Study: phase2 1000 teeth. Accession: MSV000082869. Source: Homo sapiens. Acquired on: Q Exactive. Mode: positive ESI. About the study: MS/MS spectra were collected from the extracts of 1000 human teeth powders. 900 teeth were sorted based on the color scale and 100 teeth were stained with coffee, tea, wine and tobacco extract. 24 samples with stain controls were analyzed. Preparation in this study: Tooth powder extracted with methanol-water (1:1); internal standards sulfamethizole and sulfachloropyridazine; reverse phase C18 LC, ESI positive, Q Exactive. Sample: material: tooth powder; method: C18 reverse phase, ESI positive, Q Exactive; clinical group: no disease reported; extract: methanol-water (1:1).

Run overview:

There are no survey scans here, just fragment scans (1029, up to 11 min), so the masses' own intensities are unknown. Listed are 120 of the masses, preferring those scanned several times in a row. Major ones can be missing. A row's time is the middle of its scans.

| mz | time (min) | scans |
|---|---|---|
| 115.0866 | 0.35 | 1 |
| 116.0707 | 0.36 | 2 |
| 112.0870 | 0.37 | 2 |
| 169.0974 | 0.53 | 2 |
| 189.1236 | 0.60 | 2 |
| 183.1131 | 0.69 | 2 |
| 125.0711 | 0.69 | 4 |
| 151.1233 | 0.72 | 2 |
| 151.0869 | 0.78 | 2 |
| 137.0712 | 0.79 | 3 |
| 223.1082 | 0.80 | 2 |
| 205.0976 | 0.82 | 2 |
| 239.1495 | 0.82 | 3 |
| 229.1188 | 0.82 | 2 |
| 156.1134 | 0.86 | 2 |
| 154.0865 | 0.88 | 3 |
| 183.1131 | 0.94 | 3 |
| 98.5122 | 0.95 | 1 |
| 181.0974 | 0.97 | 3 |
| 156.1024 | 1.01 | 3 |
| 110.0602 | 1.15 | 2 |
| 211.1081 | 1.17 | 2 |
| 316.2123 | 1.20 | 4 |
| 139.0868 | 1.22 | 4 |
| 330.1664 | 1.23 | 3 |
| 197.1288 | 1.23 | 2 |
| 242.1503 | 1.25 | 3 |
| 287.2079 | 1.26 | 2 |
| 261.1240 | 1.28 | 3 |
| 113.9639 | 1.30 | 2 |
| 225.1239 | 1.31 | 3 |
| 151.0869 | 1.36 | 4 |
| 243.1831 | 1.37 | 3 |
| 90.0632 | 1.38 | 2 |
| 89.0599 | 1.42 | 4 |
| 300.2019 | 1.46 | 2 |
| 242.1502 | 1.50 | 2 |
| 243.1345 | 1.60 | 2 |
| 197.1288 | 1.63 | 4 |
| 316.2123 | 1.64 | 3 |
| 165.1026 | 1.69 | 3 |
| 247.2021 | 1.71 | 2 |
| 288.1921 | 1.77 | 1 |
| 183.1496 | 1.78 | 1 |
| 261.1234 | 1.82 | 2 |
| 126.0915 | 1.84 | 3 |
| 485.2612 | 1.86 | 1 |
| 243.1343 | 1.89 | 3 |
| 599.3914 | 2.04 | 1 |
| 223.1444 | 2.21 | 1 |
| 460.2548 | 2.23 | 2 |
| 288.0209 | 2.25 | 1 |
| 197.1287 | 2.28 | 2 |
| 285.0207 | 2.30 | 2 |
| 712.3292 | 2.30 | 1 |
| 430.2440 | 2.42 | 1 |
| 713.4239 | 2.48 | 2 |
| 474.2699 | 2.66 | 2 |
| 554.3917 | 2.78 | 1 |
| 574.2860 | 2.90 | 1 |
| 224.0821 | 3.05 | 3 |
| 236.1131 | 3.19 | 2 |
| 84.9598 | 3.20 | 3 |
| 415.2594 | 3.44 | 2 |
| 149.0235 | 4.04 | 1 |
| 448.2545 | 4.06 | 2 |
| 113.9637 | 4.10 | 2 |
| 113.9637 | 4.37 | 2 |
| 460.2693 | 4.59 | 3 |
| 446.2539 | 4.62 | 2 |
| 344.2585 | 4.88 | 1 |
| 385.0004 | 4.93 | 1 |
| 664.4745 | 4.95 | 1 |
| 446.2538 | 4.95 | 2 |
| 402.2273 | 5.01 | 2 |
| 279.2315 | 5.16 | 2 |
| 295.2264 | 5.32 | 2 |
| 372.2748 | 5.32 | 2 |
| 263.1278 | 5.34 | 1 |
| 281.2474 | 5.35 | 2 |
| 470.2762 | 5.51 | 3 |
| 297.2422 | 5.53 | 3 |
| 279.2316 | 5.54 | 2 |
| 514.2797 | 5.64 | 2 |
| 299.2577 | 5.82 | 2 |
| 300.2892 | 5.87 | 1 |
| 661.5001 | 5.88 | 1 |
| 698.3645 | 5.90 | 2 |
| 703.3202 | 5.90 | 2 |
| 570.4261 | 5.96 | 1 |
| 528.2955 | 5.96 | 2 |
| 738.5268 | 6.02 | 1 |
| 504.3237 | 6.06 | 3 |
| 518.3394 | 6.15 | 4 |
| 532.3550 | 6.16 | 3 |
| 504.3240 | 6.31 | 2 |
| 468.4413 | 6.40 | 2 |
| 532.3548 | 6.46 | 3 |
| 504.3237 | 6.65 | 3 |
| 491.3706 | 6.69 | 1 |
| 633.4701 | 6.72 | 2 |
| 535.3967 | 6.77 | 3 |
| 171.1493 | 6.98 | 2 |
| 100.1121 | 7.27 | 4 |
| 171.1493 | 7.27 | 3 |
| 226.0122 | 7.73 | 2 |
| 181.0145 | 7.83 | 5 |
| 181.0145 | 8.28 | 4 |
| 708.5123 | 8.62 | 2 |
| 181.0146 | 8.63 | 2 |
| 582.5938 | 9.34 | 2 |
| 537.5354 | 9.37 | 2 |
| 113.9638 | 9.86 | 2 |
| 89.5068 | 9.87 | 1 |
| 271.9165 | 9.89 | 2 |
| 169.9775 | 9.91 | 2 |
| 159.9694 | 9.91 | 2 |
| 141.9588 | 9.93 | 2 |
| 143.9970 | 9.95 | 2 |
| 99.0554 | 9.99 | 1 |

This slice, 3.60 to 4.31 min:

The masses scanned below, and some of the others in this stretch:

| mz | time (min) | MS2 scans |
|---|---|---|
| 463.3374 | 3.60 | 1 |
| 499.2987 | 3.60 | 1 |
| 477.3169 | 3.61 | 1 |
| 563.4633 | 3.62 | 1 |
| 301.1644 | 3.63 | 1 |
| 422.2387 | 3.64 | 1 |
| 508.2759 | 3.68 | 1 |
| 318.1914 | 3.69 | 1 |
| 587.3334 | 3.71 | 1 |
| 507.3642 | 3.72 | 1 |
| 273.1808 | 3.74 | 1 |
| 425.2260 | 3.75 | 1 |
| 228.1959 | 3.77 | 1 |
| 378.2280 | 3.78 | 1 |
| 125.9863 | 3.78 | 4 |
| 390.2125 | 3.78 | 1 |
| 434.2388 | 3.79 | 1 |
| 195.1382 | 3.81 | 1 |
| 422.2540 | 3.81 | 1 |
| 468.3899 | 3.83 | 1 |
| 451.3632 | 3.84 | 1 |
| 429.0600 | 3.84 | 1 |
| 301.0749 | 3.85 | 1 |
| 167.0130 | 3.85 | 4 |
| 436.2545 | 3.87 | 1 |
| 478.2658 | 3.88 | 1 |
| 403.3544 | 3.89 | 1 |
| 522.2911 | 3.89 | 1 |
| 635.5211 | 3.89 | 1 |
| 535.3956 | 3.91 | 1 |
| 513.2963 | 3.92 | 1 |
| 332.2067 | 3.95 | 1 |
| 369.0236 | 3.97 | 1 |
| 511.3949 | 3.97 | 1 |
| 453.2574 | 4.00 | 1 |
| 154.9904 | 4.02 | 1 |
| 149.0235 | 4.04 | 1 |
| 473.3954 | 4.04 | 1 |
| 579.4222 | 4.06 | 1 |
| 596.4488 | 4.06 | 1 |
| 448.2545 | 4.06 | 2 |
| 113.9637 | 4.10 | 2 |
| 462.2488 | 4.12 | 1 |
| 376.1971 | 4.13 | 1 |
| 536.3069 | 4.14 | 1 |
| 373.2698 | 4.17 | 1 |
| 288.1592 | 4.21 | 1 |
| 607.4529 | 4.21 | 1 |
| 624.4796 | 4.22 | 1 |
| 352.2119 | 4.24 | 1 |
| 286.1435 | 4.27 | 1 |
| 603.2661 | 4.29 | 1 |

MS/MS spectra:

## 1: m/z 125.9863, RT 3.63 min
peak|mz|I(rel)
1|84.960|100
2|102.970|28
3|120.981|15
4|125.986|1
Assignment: Probably not a sample metabolite as such: calcium adduct ion, CaC3H4NO2+.

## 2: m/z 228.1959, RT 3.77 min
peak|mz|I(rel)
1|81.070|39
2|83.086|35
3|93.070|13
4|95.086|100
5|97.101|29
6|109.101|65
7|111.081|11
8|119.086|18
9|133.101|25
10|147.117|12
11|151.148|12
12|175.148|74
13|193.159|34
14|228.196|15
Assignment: The ion is C13H26NO2+. Likely class: Fatty Acyls.
Peaks: 81.070: C6H9+ | 83.086: C6H11+ | 93.070: C7H9+ | 95.086: C7H11+ | 97.101: C7H13+ | 109.101: C8H13+ | 111.081: C7H11O+ | 119.086: C9H11+ | 133.101: C10H13+ | 147.117: C11H15+ | 151.148: C11H19+ loss of C2H7NO2 | 175.148: C13H19+ loss of 2 H2O + NH3 | 193.159: C13H21O+ loss of H2O + NH3 | 228.196: C13H26NO2+ precursor

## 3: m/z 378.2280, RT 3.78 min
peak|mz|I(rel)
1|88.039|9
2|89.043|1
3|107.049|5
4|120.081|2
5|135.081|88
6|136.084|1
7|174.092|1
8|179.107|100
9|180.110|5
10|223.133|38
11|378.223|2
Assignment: Likely CC(C)(c1ccc(OCCO)cc1)c1ccc(OCCOCCO)cc1 (C21H28O5, [M+NH4]+).
Peaks: 107.049: C7H7O+ | 135.081: C9H11O+ | 179.107: C11H15O2+ (piece *C(C)(C)c1ccc(OCCO)cc1) | 223.133: C13H19O3+ (piece *C(C)(C)c1ccc(OCCOCCO)cc1)
Possible structures for C21H28O5 [M+NH4]+ (probability): CC(C)(c1ccc(OCCO)cc1)c1ccc(OCCOCCO)cc1, p=81% | not listed, p=19%

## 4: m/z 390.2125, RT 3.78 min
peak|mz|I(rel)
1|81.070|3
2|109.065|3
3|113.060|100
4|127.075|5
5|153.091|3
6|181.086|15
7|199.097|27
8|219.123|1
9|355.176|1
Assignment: Ion C18H32NO8+, likely [M+NH4]+ of C18H28O8; structure open. Likely class: Carboxylic acids and derivatives.
Peaks: 113.060: C6H9O2+ | 127.075: C7H11O2+ | 181.086: C10H13O3+ | 199.097: C10H15O4+
Possible structures for C18H28O8 [M+NH4]+ (probability): C=C(C)C(=O)OCCOCCOCCOC(=O)C1CCCCC1C(=O)O (in silico), p=8% | C=C(C)C(=O)OCCOCCOCCOC(=O)C1CCC(C(=O)O)CC1 (in silico), p=8% | not listed, p=84%

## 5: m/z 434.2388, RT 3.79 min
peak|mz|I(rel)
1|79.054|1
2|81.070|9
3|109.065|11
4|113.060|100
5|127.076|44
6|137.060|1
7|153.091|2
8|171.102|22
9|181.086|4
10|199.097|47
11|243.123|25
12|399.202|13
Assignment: Ion C20H36NO9+, likely [M+NH4]+ of C20H32O9; structure open.
Peaks: 81.070: C6H9+ | 109.065: C7H9O+ | 113.060: C6H9O2+ | 127.076: C7H11O2+ | 171.102: C9H15O3+ | 199.097: C10H15O4+ | 243.123: C12H19O5+ | 399.202: C20H31O8+ loss of H2O + NH3

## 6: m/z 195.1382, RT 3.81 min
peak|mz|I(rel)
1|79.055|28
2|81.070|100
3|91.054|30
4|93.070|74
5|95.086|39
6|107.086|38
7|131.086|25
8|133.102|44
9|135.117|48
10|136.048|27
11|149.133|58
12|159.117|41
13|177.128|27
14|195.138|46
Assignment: The ion is C12H19O2+.
Peaks: 79.055: C6H7+ | 81.070: C6H9+ | 91.054: C7H7+ | 93.070: C7H9+ | 95.086: C7H11+ | 107.086: C8H11+ loss of C4H8O2 | 131.086: C10H11+ | 133.102: C10H13+ loss of C2H6O2 | 135.117: C10H15+ loss of C2H4O2 | 149.133: C11H17+ loss of CH2O2 | 159.117: C12H15+ loss of 2 H2O | 177.128: C12H17O+ loss of H2O | 195.138: C12H19O2+ precursor

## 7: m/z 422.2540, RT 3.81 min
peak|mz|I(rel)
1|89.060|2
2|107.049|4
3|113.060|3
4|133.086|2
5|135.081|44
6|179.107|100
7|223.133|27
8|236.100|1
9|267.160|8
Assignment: Ion C23H36NO6+, likely [M+NH4]+ of C23H32O6; structure open.
Peaks: 135.081: C9H11O+ | 179.107: C11H15O2+ | 223.133: C13H19O3+ | 267.160: C15H23O4+
Possible structures for C23H32O6 [M+NH4]+ (probability): CC(C)(c1ccc(OCCOCCO)cc1)c1ccc(OCCOCCO)cc1, p=18% | CC(C)(c1ccc(OCCO)cc1)c1ccc(OCCOCCOCCO)cc1 (in silico), p=18% | not listed, p=64%

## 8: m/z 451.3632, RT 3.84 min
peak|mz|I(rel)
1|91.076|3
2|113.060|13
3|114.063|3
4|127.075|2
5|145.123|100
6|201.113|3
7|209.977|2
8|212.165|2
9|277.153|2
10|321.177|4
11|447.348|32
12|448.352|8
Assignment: Ion formula probably C24H51O7+.
Peaks: 113.060: C6H9O2+ | 145.123: C8H17O2+
Possible structures for C24H50O7 [M+H]+ (probability): OCCCCOCCCCOCCCCOCCCCOCCCCOCCCCO, p=13% | not listed, p=87%

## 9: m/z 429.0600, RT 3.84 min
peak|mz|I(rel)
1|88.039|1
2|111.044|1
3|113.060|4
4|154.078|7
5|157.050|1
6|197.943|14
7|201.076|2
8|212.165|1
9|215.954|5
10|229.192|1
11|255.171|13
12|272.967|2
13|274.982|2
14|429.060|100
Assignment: Reads as inorganic or metal-containing ion. This scan alone may not settle the call.

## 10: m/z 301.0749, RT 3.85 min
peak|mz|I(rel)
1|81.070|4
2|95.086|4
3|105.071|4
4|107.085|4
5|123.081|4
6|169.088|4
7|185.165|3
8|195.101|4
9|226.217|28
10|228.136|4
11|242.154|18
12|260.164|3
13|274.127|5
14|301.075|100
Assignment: Ion formula probably C18H15NaOP+. Another ion of the same compound would help confirm this.

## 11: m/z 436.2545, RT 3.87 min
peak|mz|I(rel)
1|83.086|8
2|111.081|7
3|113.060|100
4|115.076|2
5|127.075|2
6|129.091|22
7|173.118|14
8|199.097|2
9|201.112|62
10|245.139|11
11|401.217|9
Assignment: Ion C20H38NO9+, likely [M+NH4]+ of C20H34O9; structure open. This scan alone may not settle the call.
Peaks: 83.086: C6H11+ | 111.081: C7H11O+ | 113.060: C6H9O2+ | 129.091: C7H13O2+ | 173.118: C9H17O3+ | 201.112: C10H17O4+ | 245.139: C12H21O5+ | 401.217: C20H33O8+ loss of H2O + NH3
Possible structures for C20H34O9 [M+NH4]+ (probability): C=C(C)C(=O)OCCOCCOCCOCCOCCOCCOC(=O)C(=C)C, p=12% | not listed, p=88%

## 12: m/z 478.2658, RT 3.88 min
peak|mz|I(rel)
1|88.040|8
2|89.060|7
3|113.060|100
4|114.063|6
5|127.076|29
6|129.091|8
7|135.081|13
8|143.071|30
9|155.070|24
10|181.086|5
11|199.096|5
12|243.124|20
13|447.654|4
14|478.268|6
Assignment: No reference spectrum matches. Tentative formulas, best first: C22H40NO10+ 0.53. Assuming C22H40NO10+: assigned ions: 243.124 C12H19O5+, 199.096 C10H15O4+, 181.086 C10H13O3+, 155.070 C8H11O3+, 143.071 C7H11O3+, 135.081 C9H11O+, 129.091 C7H13O2+, 127.076 C7H11O2+, 113.060 C6H9O2+, 89.060 C4H9O2+.

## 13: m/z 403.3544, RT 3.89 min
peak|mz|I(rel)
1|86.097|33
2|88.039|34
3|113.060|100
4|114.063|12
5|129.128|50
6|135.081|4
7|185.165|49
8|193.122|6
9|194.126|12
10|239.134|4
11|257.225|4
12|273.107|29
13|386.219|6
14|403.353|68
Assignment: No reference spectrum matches. Tentative formulas, best first: C22H47N2O4+ 0.18. Low-mass fragments fit 88.039 C3H6NO2+, 86.097 C5H12N+. Commonly read as 86.097 (leucine or isoleucine immonium), though other structures fit.

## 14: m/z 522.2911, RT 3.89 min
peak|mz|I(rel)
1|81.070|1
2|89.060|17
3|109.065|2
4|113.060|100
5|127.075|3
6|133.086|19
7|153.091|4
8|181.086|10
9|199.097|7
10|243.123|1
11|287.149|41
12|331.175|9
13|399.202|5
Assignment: Ion C24H44NO11+, likely [M+NH4]+ of C24H40O11; structure open. Likely class: Carboxylic acids and derivatives.
Peaks: 89.060: C4H9O2+ | 113.060: C6H9O2+ | 133.086: C6H13O3+ | 181.086: C10H13O3+ | 199.097: C10H15O4+ | 287.149: C14H23O6+ | 331.175: C16H27O7+

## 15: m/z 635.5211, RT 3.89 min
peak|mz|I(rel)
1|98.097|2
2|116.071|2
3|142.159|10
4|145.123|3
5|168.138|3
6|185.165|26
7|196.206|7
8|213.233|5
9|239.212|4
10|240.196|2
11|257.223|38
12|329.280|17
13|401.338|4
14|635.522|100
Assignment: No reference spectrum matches. No formula scored well. Low-mass fragments fit 145.123 C8H17O2+, 142.159 C9H20N+.

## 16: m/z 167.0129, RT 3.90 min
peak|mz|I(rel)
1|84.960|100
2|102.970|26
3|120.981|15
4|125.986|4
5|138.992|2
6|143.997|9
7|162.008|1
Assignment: Reads as inorganic or metal-containing ion.

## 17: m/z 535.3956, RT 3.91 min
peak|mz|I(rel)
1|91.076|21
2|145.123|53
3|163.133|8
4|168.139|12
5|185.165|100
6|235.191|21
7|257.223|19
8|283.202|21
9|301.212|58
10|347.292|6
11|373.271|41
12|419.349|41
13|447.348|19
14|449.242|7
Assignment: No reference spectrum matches. Tentative formulas, best first: C27H55N2O8+ 0.29. Low-mass fragments fit 168.139 C10H18NO+, 163.133 C8H19O3+, 145.123 C8H17O2+, 91.076 C4H11O2+.

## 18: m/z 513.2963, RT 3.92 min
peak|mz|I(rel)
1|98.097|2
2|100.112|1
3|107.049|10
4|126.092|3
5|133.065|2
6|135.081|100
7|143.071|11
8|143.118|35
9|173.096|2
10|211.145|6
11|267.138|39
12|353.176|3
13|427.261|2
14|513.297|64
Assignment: Ion C29H41N2O6+, likely [M+H]+ of C29H40N2O6; structure open.
Peaks: 107.049: C7H7O+ | 135.081: C9H11O+ | 143.071: C7H11O3+ | 143.118: C7H15N2O+ | 211.145: C11H19N2O2+ | 267.138: C18H19O2+ | 513.297: C29H41N2O6+ precursor

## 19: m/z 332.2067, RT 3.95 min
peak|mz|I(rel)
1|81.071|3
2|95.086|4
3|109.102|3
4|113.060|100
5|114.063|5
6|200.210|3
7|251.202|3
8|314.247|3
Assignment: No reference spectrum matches. Tentative formulas, best first: C16H30NO6+ 0.80. Low-mass fragments fit 113.060 C6H9O2+.

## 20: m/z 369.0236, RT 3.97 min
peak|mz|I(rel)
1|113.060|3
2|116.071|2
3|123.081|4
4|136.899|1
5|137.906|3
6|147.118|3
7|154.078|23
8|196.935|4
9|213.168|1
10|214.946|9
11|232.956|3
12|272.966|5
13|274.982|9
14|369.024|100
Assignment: Reads as inorganic or metal-containing ion.

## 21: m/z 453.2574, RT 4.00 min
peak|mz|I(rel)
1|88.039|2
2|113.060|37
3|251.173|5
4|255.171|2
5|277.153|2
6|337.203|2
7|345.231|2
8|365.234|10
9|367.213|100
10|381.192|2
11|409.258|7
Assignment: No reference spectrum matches. Tentative formulas, best first: C23H37N2O7+ 0.09.

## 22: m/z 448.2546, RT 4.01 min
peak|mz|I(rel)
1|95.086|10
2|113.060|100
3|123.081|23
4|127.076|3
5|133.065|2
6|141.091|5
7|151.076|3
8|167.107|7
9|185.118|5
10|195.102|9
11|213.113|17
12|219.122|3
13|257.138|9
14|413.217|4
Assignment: Ion C21H38NO9+, likely [M+NH4]+ of C21H34O9; structure open. Likely class: Carboxylic acids and derivatives.
Peaks: 95.086: C7H11+ | 113.060: C6H9O2+ | 123.081: C8H11O+ | 141.091: C8H13O2+ | 167.107: C10H15O2+ | 185.118: C10H17O3+ | 195.102: C11H15O3+ | 213.113: C11H17O4+ | 257.138: C13H21O5+

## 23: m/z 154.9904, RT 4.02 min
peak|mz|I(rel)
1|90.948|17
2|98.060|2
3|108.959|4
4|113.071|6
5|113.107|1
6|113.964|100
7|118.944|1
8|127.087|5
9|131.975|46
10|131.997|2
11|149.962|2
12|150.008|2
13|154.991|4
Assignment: Reads as inorganic or metal-containing ion.

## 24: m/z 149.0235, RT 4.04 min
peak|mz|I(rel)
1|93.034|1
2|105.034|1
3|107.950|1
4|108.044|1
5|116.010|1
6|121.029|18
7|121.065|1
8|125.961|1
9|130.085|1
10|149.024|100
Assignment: The ion is C8H5O3+.
Peaks: 93.034: C6H5O+ loss of C2O2 | 105.034: C7H5O+ loss of CO2 | 121.029: C7H5O2+ loss of CO | 149.024: C8H5O3+ precursor

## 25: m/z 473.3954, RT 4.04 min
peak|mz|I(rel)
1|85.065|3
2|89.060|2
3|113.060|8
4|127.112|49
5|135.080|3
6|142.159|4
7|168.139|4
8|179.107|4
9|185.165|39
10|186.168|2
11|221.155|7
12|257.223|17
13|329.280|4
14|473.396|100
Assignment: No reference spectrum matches. Tentative formulas, best first: C26H53N2O5+ 0.60. Assuming C26H53N2O5+: fragments: 329.280 C18H37N2O3+, 257.223 C14H29N2O2+, 221.155 C14H21O2+, 185.165 C10H21N2O+, 179.107 C11H15O2+, 168.139 C10H18NO+, 142.159 C9H20N+, 135.080 C9H11O+, 127.112 C8H15O+, 113.060 C6H9O2+, 85.065 C5H9O+.

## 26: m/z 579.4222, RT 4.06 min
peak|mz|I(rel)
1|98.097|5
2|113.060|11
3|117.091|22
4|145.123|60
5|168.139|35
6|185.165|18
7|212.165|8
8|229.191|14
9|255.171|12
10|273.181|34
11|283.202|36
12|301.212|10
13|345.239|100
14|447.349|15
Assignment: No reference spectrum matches. No formula scored well. Low-mass fragments fit 98.097 C6H12N+.

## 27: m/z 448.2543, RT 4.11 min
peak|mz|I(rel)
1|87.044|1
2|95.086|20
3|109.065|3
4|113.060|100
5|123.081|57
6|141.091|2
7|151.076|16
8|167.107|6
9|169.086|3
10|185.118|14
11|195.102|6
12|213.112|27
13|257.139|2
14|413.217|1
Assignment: Ion C21H38NO9+, likely [M+NH4]+ of C21H34O9; structure open. Likely class: Carboxylic acids and derivatives.
Peaks: 95.086: C7H11+ | 113.060: C6H9O2+ | 123.081: C8H11O+ | 151.076: C9H11O2+ | 167.107: C10H15O2+ | 185.118: C10H17O3+ | 195.102: C11H15O3+ | 213.112: C11H17O4+

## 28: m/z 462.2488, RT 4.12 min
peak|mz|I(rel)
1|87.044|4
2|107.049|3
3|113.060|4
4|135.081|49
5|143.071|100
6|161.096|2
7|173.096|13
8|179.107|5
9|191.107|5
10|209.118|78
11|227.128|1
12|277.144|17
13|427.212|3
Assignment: Ion C25H36NO7+, likely [M+NH4]+ of C25H32O7; structure open. Likely class: Benzene and substituted derivatives.
Peaks: 135.081: C9H11O+ | 143.071: C7H11O3+ | 173.096: C12H13O+ | 179.107: C11H15O2+ | 191.107: C12H15O2+ | 209.118: C12H17O3+ | 277.144: C16H21O4+
Possible structures for C25H32O7 [M+NH4]+ (probability): C=C(C)C(=O)OCC(O)COc1ccc(C(C)(C)c2ccc(OCC(O)CO)cc2)cc1 (in silico), p=23% | not listed, p=77%

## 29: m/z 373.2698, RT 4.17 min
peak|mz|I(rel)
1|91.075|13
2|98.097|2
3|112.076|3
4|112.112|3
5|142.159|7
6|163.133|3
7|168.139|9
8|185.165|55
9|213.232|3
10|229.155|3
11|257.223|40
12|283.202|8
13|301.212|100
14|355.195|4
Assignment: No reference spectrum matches. Tentative formulas, best first: C19H37N2O5+ 0.64. Top candidate: [M+H]+ of C19H36N2O5. Assuming C19H37N2O5+: assigned ions: 301.212 C15H29N2O4+, 283.202 C15H27N2O3+, 257.223 C14H29N2O2+, 185.165 C10H21N2O+, 168.139 C10H18NO+, 142.159 C9H20N+, 91.075 C4H11O2+.

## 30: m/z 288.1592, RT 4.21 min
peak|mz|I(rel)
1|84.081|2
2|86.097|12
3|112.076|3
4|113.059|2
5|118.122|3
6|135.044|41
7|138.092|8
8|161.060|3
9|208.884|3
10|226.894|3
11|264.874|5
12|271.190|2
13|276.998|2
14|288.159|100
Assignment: [M+H]+ of C17H21NO3. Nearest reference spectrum Piperanine, O=C(C=CCCc1ccc2c(c1)OCO2)N1CCCCC1; the fit is partial, so an isomer is as likely. (Benzodioxoles).
Peaks: 84.081: C5H10N+ | 86.097: C5H12N+ | 112.076: C6H10NO+ | 135.044: C8H7O2+ | 138.092: C8H12NO+ | 161.060: C10H9O2+ | 288.159: C17H22NO3+ precursor

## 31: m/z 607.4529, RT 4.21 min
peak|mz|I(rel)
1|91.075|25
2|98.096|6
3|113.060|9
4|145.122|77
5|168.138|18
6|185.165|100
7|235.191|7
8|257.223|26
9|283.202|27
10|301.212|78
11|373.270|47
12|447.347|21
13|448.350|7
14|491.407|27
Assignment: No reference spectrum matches. Tentative formulas, best first: C31H63N2O9+ 0.12. Low-mass fragments fit 98.096 C6H12N+, 91.075 C4H11O2+.

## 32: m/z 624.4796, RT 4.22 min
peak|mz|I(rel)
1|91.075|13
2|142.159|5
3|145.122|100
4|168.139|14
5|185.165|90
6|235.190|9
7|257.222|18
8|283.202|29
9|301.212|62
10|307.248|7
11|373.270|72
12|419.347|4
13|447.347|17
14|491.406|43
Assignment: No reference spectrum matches. No formula scored well. Low-mass fragments fit 142.159 C9H20N+, 91.075 C4H11O2+.

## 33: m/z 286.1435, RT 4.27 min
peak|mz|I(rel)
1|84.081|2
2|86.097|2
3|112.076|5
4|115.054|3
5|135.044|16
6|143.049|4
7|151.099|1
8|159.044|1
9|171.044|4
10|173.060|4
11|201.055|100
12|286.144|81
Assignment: Putatively Piperine (C17H19NO3, [M+H]+): C1CCCN(C(=O)C=CC=Cc2ccc3c(c2)OCO3)C1 Isomers are not excluded.
Peaks: 84.081: C5H10N+ tetrahydropyridinium (piperidine type) | 86.097: C5H12N+ (piece *N1CCCCC1) | 112.076: C6H10NO+ (piece *C(=O)N1CCCCC1) | 115.054: C9H7+ | 135.044: C8H7O2+ | 143.049: C10H7O+ | 159.044: C10H7O2+ | 171.044: C11H7O2+ | 173.060: C11H9O2+ (piece *C=CC=Cc1ccc2c(c1)OCO2) | 201.055: C12H9O3+ (piece *C(=O)C=CC=Cc1ccc2c(c1)OCO2) | 286.144: C17H20NO3+ precursor

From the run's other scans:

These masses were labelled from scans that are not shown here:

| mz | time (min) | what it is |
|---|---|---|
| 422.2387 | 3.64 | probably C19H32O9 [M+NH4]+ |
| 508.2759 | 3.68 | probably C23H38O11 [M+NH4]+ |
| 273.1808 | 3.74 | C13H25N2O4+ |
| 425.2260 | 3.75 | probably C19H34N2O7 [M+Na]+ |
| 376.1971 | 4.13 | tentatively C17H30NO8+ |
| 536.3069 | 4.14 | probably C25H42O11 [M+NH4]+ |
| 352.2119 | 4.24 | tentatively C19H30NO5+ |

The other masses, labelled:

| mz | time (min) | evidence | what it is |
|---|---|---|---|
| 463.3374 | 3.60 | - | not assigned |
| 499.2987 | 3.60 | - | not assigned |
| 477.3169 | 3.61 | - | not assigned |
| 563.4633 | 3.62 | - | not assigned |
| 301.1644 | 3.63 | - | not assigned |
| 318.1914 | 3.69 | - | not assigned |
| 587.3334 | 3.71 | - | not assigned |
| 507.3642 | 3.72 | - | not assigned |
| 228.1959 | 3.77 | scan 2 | C13H26NO2+ |
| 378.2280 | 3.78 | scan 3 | likely CC(C)(c1ccc(OCCO)cc1)c1ccc(OCCOCCO)cc1, C21H28O5 [M+NH4]+, usually a lab contaminant |
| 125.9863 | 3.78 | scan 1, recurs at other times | probably a calcium adduct ion (perhaps background, or a peak's tail) |
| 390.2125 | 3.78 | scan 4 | probably C18H28O8 [M+NH4]+ |
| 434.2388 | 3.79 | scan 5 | probably C20H32O9 [M+NH4]+ |
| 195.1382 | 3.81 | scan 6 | C12H19O2+ |
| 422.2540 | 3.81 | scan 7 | probably C23H32O6 [M+NH4]+ |
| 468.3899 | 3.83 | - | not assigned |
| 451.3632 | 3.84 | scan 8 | tentatively C24H51O7+ |
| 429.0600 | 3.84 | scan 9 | probably an inorganic or metal-containing ion |
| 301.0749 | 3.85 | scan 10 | tentatively C18H15NaOP+ |
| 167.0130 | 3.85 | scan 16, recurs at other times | probably an inorganic or metal-containing ion (perhaps background, or a peak's tail) |
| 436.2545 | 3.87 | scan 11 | probably C20H34O9 [M+NH4]+ |
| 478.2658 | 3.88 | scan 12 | not assigned |
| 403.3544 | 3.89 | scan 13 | not assigned |
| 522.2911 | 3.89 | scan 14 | probably C24H40O11 [M+NH4]+ |
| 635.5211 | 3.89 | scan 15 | not assigned |
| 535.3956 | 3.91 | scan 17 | not assigned |
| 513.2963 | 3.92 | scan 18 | probably C29H40N2O6 [M+H]+ |
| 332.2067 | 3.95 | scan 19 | not assigned |
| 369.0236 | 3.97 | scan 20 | probably an inorganic or metal-containing ion |
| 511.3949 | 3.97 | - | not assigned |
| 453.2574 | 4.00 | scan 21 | not assigned |
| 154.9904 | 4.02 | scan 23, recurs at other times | probably an inorganic or metal-containing ion (perhaps background, or a peak's tail) |
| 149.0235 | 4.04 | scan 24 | C8H5O3+ |
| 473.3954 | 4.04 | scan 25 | not assigned |
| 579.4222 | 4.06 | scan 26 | not assigned |
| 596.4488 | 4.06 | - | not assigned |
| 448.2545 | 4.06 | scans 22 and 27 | probably C21H34O9 [M+NH4]+ |
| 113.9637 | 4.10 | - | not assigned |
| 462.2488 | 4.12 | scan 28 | probably C25H32O7 [M+NH4]+ |
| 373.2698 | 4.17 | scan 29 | not assigned |
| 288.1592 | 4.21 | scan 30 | tentatively Piperanine or an isomer, C17H21NO3 [M+H]+ |
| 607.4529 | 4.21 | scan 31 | not assigned |
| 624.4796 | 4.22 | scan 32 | not assigned |
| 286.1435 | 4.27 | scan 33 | putatively Piperine, C17H19NO3 [M+H]+ |
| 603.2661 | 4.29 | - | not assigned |